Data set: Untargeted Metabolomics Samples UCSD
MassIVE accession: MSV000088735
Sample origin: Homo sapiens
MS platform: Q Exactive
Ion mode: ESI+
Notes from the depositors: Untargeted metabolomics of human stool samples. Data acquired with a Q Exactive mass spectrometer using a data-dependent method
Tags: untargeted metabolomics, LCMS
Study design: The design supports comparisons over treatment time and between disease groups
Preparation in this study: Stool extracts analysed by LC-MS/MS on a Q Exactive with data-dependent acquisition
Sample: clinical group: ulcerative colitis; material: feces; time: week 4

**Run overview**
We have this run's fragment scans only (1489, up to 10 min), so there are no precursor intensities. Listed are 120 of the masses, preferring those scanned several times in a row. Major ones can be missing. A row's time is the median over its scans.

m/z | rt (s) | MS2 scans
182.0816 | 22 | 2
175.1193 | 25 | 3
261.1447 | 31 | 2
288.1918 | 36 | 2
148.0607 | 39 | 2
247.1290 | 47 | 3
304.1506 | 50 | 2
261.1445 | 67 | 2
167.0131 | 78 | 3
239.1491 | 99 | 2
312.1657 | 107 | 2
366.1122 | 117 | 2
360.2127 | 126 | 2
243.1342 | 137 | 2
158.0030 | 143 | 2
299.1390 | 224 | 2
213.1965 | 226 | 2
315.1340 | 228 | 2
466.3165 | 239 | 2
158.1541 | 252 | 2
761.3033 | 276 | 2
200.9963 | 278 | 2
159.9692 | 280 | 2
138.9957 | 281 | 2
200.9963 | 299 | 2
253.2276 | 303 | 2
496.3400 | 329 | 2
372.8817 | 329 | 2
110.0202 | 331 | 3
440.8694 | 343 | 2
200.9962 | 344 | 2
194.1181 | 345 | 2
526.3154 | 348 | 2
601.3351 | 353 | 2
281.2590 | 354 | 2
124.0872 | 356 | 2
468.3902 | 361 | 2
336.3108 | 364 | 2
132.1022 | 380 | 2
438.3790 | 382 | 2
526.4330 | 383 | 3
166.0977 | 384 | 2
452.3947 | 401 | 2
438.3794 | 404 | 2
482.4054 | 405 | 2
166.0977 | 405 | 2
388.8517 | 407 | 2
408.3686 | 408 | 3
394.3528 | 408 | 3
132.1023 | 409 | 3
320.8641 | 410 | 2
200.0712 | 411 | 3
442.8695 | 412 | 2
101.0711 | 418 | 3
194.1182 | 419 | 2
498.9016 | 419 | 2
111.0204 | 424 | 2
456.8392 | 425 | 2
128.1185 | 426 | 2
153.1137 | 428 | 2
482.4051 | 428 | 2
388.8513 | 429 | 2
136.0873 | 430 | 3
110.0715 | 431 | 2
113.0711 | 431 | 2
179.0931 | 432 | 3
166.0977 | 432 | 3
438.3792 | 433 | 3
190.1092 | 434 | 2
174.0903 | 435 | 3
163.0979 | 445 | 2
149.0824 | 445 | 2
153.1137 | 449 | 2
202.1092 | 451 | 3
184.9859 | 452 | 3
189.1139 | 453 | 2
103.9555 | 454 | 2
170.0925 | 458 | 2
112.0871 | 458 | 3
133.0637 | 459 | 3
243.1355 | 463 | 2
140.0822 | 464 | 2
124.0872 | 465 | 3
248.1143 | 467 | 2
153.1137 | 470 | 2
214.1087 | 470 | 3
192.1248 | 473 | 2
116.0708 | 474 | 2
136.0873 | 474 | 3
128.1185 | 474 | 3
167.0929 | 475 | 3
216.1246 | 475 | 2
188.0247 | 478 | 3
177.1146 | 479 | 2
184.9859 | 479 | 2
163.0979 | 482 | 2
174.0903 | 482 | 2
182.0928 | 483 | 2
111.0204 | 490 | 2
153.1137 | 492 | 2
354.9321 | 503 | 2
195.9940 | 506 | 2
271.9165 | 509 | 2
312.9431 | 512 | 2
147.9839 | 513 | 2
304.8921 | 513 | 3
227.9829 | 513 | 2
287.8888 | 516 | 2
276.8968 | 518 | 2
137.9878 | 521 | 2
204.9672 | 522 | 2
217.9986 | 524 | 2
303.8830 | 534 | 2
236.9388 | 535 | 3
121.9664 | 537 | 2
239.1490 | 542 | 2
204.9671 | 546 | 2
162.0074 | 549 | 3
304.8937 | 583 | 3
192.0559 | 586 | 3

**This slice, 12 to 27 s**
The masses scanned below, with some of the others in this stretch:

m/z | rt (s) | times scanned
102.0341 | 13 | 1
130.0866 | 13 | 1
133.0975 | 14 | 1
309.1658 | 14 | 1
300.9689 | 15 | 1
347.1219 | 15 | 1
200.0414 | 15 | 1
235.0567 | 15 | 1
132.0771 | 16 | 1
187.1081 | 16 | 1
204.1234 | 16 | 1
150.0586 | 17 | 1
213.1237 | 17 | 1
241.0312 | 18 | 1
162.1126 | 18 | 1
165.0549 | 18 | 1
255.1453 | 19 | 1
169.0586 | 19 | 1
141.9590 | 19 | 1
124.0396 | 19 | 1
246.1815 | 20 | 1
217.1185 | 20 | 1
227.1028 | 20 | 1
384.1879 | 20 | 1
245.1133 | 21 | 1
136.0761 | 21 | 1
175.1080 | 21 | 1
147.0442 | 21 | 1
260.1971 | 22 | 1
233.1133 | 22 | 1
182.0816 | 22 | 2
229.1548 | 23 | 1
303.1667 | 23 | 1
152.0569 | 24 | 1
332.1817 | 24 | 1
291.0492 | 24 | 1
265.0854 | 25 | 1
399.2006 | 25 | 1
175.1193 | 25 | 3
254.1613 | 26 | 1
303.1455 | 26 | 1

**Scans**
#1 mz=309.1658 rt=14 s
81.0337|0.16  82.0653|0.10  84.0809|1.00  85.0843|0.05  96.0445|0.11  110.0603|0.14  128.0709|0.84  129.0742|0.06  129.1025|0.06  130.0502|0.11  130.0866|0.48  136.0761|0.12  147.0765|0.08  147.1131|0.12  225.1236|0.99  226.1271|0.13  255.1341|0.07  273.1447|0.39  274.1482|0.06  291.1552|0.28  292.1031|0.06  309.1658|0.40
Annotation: Neutral formula C12H24N2O7 ([M+H]+); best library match fructosyl-lysine, SMILES NC(CCCCNCC(=O)C(O)C(O)C(O)CO)C(=O)O.
Peak formulas, by exact mass:
- 81.0337 C5H5O+
- 82.0653 C5H8N+
- 84.0809 C5H10N+
- 96.0445 C5H6NO+
- 110.0603 C6H8NO+
- 128.0709 C6H10NO2+ (loss of C6H15NO5)
- 130.0866 C6H12NO2+ (*CCCCC(N)C(=O)O)
- 147.0765 C5H11N2O3+ (loss of C7H14O4)
- 147.1131 C6H15N2O2+ (*NCCCCC(N)C(=O)O)
- 225.1236 C11H17N2O3+
- 255.1341 C12H19N2O4+ (loss of 3 H2O)
- 273.1447 C12H21N2O5+ (loss of 2 H2O)
- 291.1552 C12H23N2O6+ (loss of H2O)
- 309.1658 precursor

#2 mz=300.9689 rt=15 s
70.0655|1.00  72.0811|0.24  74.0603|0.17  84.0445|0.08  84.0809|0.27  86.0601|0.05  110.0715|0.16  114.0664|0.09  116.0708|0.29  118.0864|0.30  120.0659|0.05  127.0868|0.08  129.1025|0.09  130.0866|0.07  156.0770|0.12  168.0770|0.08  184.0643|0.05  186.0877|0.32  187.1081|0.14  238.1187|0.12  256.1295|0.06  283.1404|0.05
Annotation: Fragments with one fitting formula: 84.0809 C5H10N+, 84.0445 C4H6NO+, 74.0603 C3H8NO+, 72.0811 C4H10N+, 70.0655 C4H8N+.

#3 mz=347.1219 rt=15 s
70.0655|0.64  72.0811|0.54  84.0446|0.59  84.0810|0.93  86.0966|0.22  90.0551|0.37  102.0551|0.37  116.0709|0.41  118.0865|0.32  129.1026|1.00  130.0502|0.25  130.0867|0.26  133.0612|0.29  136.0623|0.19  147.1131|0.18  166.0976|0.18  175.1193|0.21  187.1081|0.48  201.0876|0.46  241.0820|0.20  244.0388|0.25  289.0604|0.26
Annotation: Comes out with scan 1, and the two masses fit one molecule, C12H24N2O7, as [M+H]+ there and [M+K]+ here. From this scan alone: Fragments with one fitting formula: 166.0976 C8H12N3O+, 147.1131 C6H15N2O2+, 136.0623 C5H6N5+, 130.0867 C6H12NO2+, 130.0502 C5H8NO3+, 129.1026 C6H13N2O+, 118.0865 C5H12NO2+, 116.0709 C5H10NO2+, 102.0551 C4H8NO2+, 90.0551 C3H8NO2+, 86.0966 C5H12N+, 84.0810 C5H10N+, 84.0446 C4H6NO+, 72.0811 C4H10N+, 70.0655 C4H8N+. Ranked ion formulas (unconfirmed): C10H24N2O9P+ 0.35; C12H24KN2O7+ 0.08.

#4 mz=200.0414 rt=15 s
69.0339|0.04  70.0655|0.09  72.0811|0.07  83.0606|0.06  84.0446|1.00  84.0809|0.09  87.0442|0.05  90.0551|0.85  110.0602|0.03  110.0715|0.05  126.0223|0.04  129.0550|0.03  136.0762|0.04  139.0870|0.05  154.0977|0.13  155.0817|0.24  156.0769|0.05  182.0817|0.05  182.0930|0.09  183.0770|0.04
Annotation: Fragments with one fitting formula: 90.0551 C3H8NO2+, 84.0446 C4H6NO+. Ranked ion formulas (unconfirmed): C5H14NO3S2+ 0.46.

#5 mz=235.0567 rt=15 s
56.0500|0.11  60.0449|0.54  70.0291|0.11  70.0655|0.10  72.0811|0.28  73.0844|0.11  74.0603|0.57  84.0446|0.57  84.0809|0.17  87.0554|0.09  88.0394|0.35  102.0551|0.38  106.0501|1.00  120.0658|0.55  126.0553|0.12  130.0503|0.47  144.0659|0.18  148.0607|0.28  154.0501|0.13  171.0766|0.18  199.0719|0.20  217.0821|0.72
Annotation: Best ion formula, uncertain: C6H13KN4NaO2+. This ion alone may not settle the call. (p = 0.59).
Peak formulas, by exact mass:
- 56.0500 C3H6N+ (loss of C3H7KN3NaO2)
- 60.0449 C2H6NO+ (loss of C4H7KN3NaO)
- 70.0291 C3H4NO+ (loss of C3H9KN3NaO)
- 70.0655 C4H8N+ (loss of C2H5KN3NaO2)
- 72.0811 C4H10N+ (loss of C2H3KN3NaO2)
- 74.0603 C3H8NO+ (loss of C3H5KN3NaO)
- 84.0446 C4H6NO+ (loss of C2H7KN3NaO)
- 84.0809 C5H10N+ (loss of CH3KN3NaO2)
- 87.0554 C3H7N2O+ (loss of C3H6KN2NaO)
- 88.0394 C3H6NO2+ (loss of C3H7KN3Na)
- 102.0551 C4H8NO2+ (loss of C2H5KN3Na)

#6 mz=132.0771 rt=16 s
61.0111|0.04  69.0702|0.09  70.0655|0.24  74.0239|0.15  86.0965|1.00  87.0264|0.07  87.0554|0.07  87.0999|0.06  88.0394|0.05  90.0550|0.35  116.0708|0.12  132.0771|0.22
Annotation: Composition C4H10N3O2+; not identified further. Some main peaks are unassigned, so the spectrum may be mixed.

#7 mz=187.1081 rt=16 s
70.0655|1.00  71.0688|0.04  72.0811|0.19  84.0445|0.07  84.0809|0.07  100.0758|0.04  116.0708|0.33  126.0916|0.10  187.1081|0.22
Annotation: Tentatively Alanyl-proline, CC(N)C(=O)N1CCCC1C(=O)O or a related isomer (C8H14N2O3, [M+H]+). (p = 0.59).
Peak formulas, by exact mass:
- 70.0655 C4H8N+ (loss of C4H7NO3)
- 72.0811 C4H10N+ (loss of C4H5NO3)
- 84.0445 C4H6NO+ (loss of C4H9NO2)
- 84.0809 C5H10N+ (loss of C3H5NO3)
- 116.0708 C5H10NO2+ (loss of C3H5NO)
- 126.0916 C7H12NO+ (loss of CH3NO2)
- 187.1081 precursor

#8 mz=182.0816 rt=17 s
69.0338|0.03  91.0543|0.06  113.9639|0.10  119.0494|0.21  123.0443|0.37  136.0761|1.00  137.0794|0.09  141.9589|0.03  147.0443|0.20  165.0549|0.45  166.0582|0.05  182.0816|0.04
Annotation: Level 2: Tyrosine | C9H11NO3 | [M+H]+ | NC(Cc1ccc(O)cc1)C(=O)O.
Peak formulas, by exact mass:
- 91.0543 C7H7+ (loss of C2H5NO3)
- 119.0494 C8H7O+ (loss of CH5NO2)
- 123.0443 C7H7O2+ (loss of C2H5NO)
- 136.0761 C8H10NO+ (loss of CH2O2)
- 147.0443 C9H7O2+ (loss of H2O + NH3)
- 165.0549 C9H9O3+ (loss of NH3)
- 182.0816 precursor

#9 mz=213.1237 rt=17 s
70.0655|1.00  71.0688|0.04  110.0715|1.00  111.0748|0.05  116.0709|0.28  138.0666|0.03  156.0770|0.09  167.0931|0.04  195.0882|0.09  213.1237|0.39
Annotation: Ion C10H17N2O3+, likely [M+H]+ of C10H16N2O3; structure open. (p = 0.91). Class: Carboxylic acids and derivatives. This scan alone may not settle the call.
Structure candidates for C10H16N2O3 [M+H]+, most likely first:
- Pro-Pro, O=C(O)C1CCCN1C(=O)C1CCCN1, p=0.40
- other, p=0.60
Peak formulas, by exact mass:
- 70.0655 C4H8N+ (loss of C6H9NO3)
- 116.0709 C5H10NO2+ (loss of C5H7NO)
- 213.1237 precursor

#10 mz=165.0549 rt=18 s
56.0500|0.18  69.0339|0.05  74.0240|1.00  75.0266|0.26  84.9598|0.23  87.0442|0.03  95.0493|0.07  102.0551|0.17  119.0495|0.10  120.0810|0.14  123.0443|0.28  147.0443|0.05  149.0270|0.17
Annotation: Appears at about the same time as scan 8, and the two masses fit one molecule, C9H11NO3, as [M+H]+ there and [M+H-NH3]+ here. Going by this scan only: Precursor loses C2H2O to 123.0443, CH2O2 to 119.0495. Fragments with one fitting formula: 123.0443 C7H7O2+, 102.0551 C4H8NO2+, 95.0493 C6H7O+, 69.0339 C4H5O+, 56.0500 C3H6N+.

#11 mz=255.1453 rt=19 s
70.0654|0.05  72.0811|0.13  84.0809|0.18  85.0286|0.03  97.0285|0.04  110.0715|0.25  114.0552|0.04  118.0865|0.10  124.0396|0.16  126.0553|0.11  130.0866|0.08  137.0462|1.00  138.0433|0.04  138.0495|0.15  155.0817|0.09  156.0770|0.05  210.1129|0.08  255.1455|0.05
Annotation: Tentatively histidyl-dl-valine, CC(C)C(NC(=O)C(N)Cc1cnc[nH]1)C(=O)O or a related isomer (C11H18N4O3, [M+H]+). (p = 0.52).
Peak formulas, by exact mass:
- 70.0654 C4H8N+ (loss of C7H11N3O3)
- 72.0811 C4H10N+ (loss of C7H9N3O3)
- 84.0809 C5H10N+ (loss of C6H9N3O3)
- 110.0715 C5H8N3+ (loss of C6H11NO3)
- 118.0865 C5H12NO2+ (loss of C6H7N3O)
- 124.0396 C6H6NO2+ (loss of C5H13N3O)
- 126.0553 C6H8NO2+ (loss of C5H11N3O)
- 130.0866 C6H12NO2+ (loss of C5H7N3O)
- 137.0462 C5H5N4O+ (loss of C6H14O2)
- 155.0817 C7H11N2O2+ (loss of C4H8N2O)
- 156.0770 C6H10N3O2+ (loss of C5H9NO)
- 255.1455 precursor

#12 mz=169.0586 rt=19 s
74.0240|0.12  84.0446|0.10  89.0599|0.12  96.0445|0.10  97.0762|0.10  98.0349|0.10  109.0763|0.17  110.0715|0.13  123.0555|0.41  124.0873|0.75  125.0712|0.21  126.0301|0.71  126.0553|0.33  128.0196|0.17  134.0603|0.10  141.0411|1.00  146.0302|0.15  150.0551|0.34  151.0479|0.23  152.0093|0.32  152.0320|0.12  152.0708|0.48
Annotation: Composition C5H10N2NaO3+; not identified further. This scan alone may not settle the call.

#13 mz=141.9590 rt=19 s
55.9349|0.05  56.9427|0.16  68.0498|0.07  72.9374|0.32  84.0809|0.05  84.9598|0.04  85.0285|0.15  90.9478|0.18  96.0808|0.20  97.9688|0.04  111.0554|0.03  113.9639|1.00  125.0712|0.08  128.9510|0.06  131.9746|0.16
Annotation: Reads as inorganic or metal-containing ion. (p = 0.80)

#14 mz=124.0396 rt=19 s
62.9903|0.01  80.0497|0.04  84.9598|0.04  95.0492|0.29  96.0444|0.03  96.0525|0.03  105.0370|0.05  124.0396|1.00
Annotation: Best ion formula, uncertain: C6H6NO2+.

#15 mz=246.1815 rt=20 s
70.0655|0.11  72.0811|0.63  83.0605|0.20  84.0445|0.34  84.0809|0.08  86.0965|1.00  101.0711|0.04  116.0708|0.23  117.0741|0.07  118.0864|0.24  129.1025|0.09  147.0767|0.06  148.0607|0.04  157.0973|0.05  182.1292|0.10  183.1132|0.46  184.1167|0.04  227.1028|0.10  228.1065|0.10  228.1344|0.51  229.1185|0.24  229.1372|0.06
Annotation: Ion C11H24N3O3+, likely [M+H]+ of C11H23N3O3; structure open. (p = 0.83).
Peak formulas, by exact mass:
- 70.0655 C4H8N+ (loss of C7H16N2O3)
- 72.0811 C4H10N+ (loss of C7H14N2O3)
- 83.0605 C4H7N2+ (loss of C7H17NO3)
- 84.0445 C4H6NO+ (loss of C7H18N2O2)
- 84.0809 C5H10N+ (loss of C6H14N2O3)
- 86.0965 C5H12N+ (loss of C6H12N2O3)
- 101.0711 C4H9N2O+ (loss of C7H15NO2)
- 116.0708 C5H10NO2+ (loss of C6H14N2O)
- 118.0864 C5H12NO2+ (loss of C6H12N2O)
- 129.1025 C6H13N2O+ (loss of C5H11NO2)
- 147.0767 C5H11N2O3+ (loss of C6H13N)
- 157.0973 C7H13N2O2+ (loss of C4H11NO)
- 182.1292 C9H16N3O+
- 183.1132 C9H15N2O2+

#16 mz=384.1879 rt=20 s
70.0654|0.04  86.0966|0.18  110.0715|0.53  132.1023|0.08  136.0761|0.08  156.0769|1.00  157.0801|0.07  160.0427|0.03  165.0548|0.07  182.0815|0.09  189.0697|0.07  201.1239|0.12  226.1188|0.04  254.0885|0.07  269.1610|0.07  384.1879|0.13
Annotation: Tentatively CC(C)CC(NC(=O)C(Cc1cnc[nH]1)NC(=O)C(N)CC(=O)O)C(=O)O or a related isomer (C16H25N5O6, [M+H]+). (p = 0.51).
Peak formulas, by exact mass:
- 70.0654 C4H8N+
- 86.0966 C5H12N+
- 110.0715 C5H8N3+
- 132.1023 C6H14NO2+
- 136.0761 C8H10NO+
- 156.0769 C6H10N3O2+
- 165.0548 C9H9O3+
- 182.0815 C9H12NO3+
- 201.1239 C9H17N2O3+ (loss of C7H9N3O3)
- 226.1188 C10H16N3O3+ (loss of C6H10N2O3)
- 254.0885 C9H12N5O4+ (loss of C7H14O2)
- 269.1610 C12H21N4O3+ (loss of C4H5NO3)
- 384.1879 precursor

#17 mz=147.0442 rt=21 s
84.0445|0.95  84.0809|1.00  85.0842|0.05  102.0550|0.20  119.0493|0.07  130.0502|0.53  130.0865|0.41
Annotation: Fragments with one fitting formula: 84.0809 C5H10N+, 84.0445 C4H6NO+.

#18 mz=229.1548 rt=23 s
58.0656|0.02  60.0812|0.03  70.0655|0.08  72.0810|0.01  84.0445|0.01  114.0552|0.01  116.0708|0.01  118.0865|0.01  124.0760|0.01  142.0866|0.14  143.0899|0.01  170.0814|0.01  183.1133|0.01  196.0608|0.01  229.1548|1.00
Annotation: Tentatively Tmap, CC(C(=O)N1CCCC1C(=O)[O-])[N+](C)(C)C (C11H21N2O3, [M]+). (p = 0.70).
Structure candidates for C11H20N2O3 [M]+, most likely first:
- Tmap, CC(C(=O)N1CCCC1C(=O)[O-])[N+](C)(C)C, p=0.70
- other, p=0.30
Peak formulas, by exact mass:
- 58.0656 C3H8N+ (loss of C8H13NO3)
- 60.0812 C3H10N+ (loss of C8H11NO3)
- 70.0655 C4H8N+ (loss of C7H13NO3)
- 72.0810 C4H10N+ (loss of C7H11NO3)
- 84.0445 C4H6NO+ (loss of C7H15NO2)
- 114.0552 C5H8NO2+ (loss of C6H13NO)
- 116.0708 C5H10NO2+ (loss of C6H11NO)
- 118.0865 C5H12NO2+ (loss of C6H9NO)
- 124.0760 C7H10NO+ (loss of C4H11NO2)
- 142.0866 C7H12NO2+ (loss of C4H9NO)
- 170.0814 C8H12NO3+ (loss of C3H9N)
- 183.1133 C9H15N2O2+ (loss of C2H6O)
- 229.1548 precursor

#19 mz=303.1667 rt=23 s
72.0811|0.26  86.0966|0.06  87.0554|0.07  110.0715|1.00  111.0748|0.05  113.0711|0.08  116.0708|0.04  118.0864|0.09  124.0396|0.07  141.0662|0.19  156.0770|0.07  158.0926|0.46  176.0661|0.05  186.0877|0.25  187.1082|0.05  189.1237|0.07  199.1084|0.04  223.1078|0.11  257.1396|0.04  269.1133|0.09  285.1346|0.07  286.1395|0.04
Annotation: Tentatively Asn-Ala-Val, CC(NC(=O)C(N)CC(N)=O)C(=O)NC(C(=O)O)C(C)C or a related isomer (C12H22N4O5, [M+H]+). (p = 0.63).
Peak formulas, by exact mass:
- 72.0811 C4H10N+
- 86.0966 C5H12N+
- 87.0554 C3H7N2O+
- 110.0715 C5H8N3+ (loss of C7H15NO5)
- 113.0711 C5H9N2O+ (loss of C7H14N2O4)
- 118.0864 C5H12NO2+ (loss of C7H11N3O3)
- 124.0396 C6H6NO2+ (loss of C6H17N3O3)
- 141.0662 C6H9N2O2+ (loss of C6H14N2O3)
- 156.0770 C6H10N3O2+ (loss of C6H13NO3)
- 158.0926 C6H12N3O2+ (loss of C6H11NO3)
- 176.0661 C5H10N3O4+ (loss of C7H13NO)
- 186.0877 C7H12N3O3+ (loss of C5H11NO2)
- 187.1082 C8H15N2O3+ (loss of C4H8N2O2)
- 189.1237 C8H17N2O3+ (loss of C4H6N2O2)
- 223.1078 C11H15N2O3+
- 286.1395 C12H20N3O5+ (loss of NH3)

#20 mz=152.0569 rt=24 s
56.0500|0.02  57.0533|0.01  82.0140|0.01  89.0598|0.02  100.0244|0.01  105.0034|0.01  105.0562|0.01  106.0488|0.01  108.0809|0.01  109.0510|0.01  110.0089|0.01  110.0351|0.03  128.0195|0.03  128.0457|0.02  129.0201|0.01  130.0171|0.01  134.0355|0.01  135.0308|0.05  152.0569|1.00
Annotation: Composition C5H6N5O+; not identified further.

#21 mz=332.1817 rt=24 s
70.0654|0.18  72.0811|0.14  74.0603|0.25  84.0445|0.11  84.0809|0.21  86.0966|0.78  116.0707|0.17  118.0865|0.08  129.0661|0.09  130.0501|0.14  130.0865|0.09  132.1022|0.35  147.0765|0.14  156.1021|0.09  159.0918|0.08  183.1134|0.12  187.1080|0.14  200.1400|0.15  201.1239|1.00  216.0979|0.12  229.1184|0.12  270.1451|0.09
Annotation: Best ion formula, uncertain: C14H26N3O6+. (p = 0.84).
Structure candidates for C14H25N3O6 [M+H]+, most likely first:
- Ala-Glu-Ile, CCC(C)C(NC(=O)C(CCC(=O)O)NC(=O)C(C)N)C(=O)O, p=0.07
- CCC(C)C(NC(=O)C(N)CC(=O)O)C(=O)NC(C)(C)C(=O)O (in silico), p=0.04
- other, p=0.89
Peak formulas, by exact mass:
- 70.0654 C4H8N+
- 72.0811 C4H10N+
- 74.0603 C3H8NO+
- 84.0445 C4H6NO+
- 84.0809 C5H10N+
- 86.0966 C5H12N+
- 116.0707 C5H10NO2+
- 118.0865 C5H12NO2+
- 129.0661 C5H9N2O2+
- 130.0501 C5H8NO3+
- 130.0865 C6H12NO2+
- 132.1022 C6H14NO2+
- 147.0765 C5H11N2O3+ (loss of C9H15NO3)
- 156.1021 C8H14NO2+ (loss of C6H12N2O4)
- 159.0918 C10H11N2+
- 183.1134 C9H15N2O2+ (loss of C5H11NO4)
- 187.1080 C8H15N2O3+ (loss of C6H11NO3)
- 200.1400 C9H18N3O2+ (loss of C5H8O4)
- 201.1239 C9H17N2O3+ (loss of C5H9NO3)
- 216.0979 C8H14N3O4+ (loss of C6H12O2)
- 229.1184 C10H17N2O4+ (loss of C4H9NO2)
- 270.1451 C12H20N3O4+ (loss of C2H6O2)

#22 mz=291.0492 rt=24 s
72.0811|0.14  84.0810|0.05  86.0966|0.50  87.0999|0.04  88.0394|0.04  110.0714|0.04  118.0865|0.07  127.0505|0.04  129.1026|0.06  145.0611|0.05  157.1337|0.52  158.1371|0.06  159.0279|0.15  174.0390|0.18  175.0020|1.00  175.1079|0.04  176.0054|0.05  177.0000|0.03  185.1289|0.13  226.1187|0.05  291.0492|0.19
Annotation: Tentatively Deoxyinosine, O=c1[nH]cnc2c1ncn2C1CC(O)C(CO)O1 or a related isomer (C10H12N4O4, [M+K]+). This scan alone may not settle the call. (p = 0.56).
Structure candidates for C10H12N4O4 [M+K]+, most likely first:
- Deoxyinosine, O=c1[nH]cnc2c1ncn2C1CC(O)C(CO)O1, p=0.32
- other, p=0.68
Peak formulas, by exact mass:
- 72.0811 C4H10N+
- 84.0810 C5H10N+
- 110.0714 C5H8N3+ (loss of C5H4KNO4)
- 127.0505 C5H7N2O2+ (loss of C5H5KN2O2)
- 145.0611 C5H9N2O3+ (loss of C5H3KN2O)
- 174.0390 C4H6N4O4+•
- 291.0492 precursor

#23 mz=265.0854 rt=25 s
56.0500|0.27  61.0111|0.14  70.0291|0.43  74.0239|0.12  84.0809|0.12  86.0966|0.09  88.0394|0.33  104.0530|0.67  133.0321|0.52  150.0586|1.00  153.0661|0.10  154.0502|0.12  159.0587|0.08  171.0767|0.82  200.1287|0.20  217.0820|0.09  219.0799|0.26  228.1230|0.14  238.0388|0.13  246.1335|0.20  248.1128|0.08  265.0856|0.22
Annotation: Likely CSCCC(NC(=O)CC(N)C(=O)O)C(=O)O (C9H16N2O5S, [M+H]+). (p = 0.77).
Structure candidates for C9H16N2O5S [M+H]+, most likely first:
- CSCCC(NC(=O)CC(N)C(=O)O)C(=O)O, p=0.77
- other, p=0.23
Peak formulas, by exact mass:
- 56.0500 C3H6N+
- 61.0111 C2H5S+
- 70.0291 C3H4NO+ (loss of C6H13NO4S)
- 74.0239 C2H4NO2+ (loss of C7H13NO3S)
- 84.0809 C5H10N+ (loss of C4H7NO5S)
- 86.0966 C5H12N+ (loss of C4H5NO5S)
- 88.0394 C3H6NO2+ (loss of C6H11NO3S)
- 104.0530 C4H10NS+ (loss of C5H7NO5)
- 133.0321 C5H9O2S+ (*C(CCSC)C(=O)O)
- 150.0586 C5H12NO2S+ (*NC(CCSC)C(=O)O)
- 153.0661 C7H9N2O2+
- 154.0502 C7H8NO3+
- 159.0587 C6H11N2OS+ (loss of C3H6O4)
- 171.0767 C7H11N2O3+ (loss of C2H6O2S)
- 217.0820 C8H13N2O5+ (loss of CH4S)
- 219.0799 C8H15N2O3S+ (loss of CH2O2)
- 265.0856 precursor

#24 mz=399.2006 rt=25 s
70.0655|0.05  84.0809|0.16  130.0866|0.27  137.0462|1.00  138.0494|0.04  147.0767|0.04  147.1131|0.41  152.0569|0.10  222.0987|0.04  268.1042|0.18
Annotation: Fragments with one fitting formula: 147.1131 C6H15N2O2+, 137.0462 C5H5N4O+, 130.0866 C6H12NO2+, 84.0809 C5H10N+, 70.0655 C4H8N+.

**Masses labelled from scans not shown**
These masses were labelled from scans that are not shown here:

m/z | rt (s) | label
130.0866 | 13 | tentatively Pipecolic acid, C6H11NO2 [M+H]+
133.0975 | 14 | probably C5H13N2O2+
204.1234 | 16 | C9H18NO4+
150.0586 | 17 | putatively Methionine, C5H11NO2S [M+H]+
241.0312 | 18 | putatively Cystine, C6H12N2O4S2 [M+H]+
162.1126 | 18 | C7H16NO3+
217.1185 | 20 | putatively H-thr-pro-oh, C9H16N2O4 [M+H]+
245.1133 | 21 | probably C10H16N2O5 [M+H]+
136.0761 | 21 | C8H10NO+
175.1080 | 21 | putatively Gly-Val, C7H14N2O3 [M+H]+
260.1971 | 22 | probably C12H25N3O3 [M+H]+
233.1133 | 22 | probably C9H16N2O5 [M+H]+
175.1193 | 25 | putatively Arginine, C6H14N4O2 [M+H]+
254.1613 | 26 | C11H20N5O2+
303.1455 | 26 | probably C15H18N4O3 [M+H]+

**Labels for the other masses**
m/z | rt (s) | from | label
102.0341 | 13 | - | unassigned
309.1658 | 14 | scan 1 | putatively fructosyl-lysine, C12H24N2O7 [M+H]+
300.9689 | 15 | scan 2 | unassigned
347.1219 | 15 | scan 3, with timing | probably [M+K]+ of the molecule that gives 309.1658 (putatively fructosyl-lysine)
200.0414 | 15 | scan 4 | unassigned
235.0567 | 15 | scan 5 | tentatively C6H13KN4NaO2+
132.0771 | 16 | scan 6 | probably C4H10N3O2+ (the spectrum may be mixed)
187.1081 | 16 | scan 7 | tentatively Alanyl-proline or an isomer, C8H14N2O3 [M+H]+
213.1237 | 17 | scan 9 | probably C10H16N2O3 [M+H]+
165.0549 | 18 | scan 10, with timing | probably [M+H-NH3]+ of the molecule that gives 182.0816 (putatively Tyrosine)
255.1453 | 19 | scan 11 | tentatively histidyl-dl-valine or an isomer, C11H18N4O3 [M+H]+
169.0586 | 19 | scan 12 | probably C5H10N2NaO3+
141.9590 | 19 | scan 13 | probably an inorganic or metal-containing ion
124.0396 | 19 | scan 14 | tentatively C6H6NO2+
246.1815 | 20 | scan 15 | probably C11H23N3O3 [M+H]+
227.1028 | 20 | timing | probably [M+H-H2O]+ of the molecule that gives 245.1133 (C10H16N2O5)
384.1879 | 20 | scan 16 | tentatively CC(C)CC(NC(=O)C(Cc1cnc[nH]1)NC(=O)C(N)CC(=O)O)C(=O)O or an isomer, C16H25N5O6 [M+H]+
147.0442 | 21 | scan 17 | unassigned
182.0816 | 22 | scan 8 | putatively Tyrosine, C9H11NO3 [M+H]+
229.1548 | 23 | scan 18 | tentatively Tmap, C11H21N2O3 [M]+
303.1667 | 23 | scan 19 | tentatively Asn-Ala-Val or an isomer, C12H22N4O5 [M+H]+
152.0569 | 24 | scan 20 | probably C5H6N5O+
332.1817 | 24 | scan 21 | tentatively C14H26N3O6+
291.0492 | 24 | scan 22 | tentatively Deoxyinosine or an isomer, C10H12N4O4 [M+K]+
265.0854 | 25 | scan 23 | likely CSCCC(NC(=O)CC(N)C(=O)O)C(=O)O, C9H16N2O5S [M+H]+
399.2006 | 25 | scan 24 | unassigned

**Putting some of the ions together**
- At 14 s, 2 masses probably come from one molecule, putatively fructosyl-lysine (C12H24N2O7): 309.1658 [M+H]+ and 347.1219 [M+K]+.
- At 21 s, 2 masses probably come from one molecule, C10H16N2O5: 245.1133 [M+H]+ and 227.1028 [M+H-H2O]+.
- At 22 s, 2 masses probably come from one molecule, putatively Tyrosine (C9H11NO3): 182.0816 [M+H]+ and 165.0549 [M+H-NH3]+.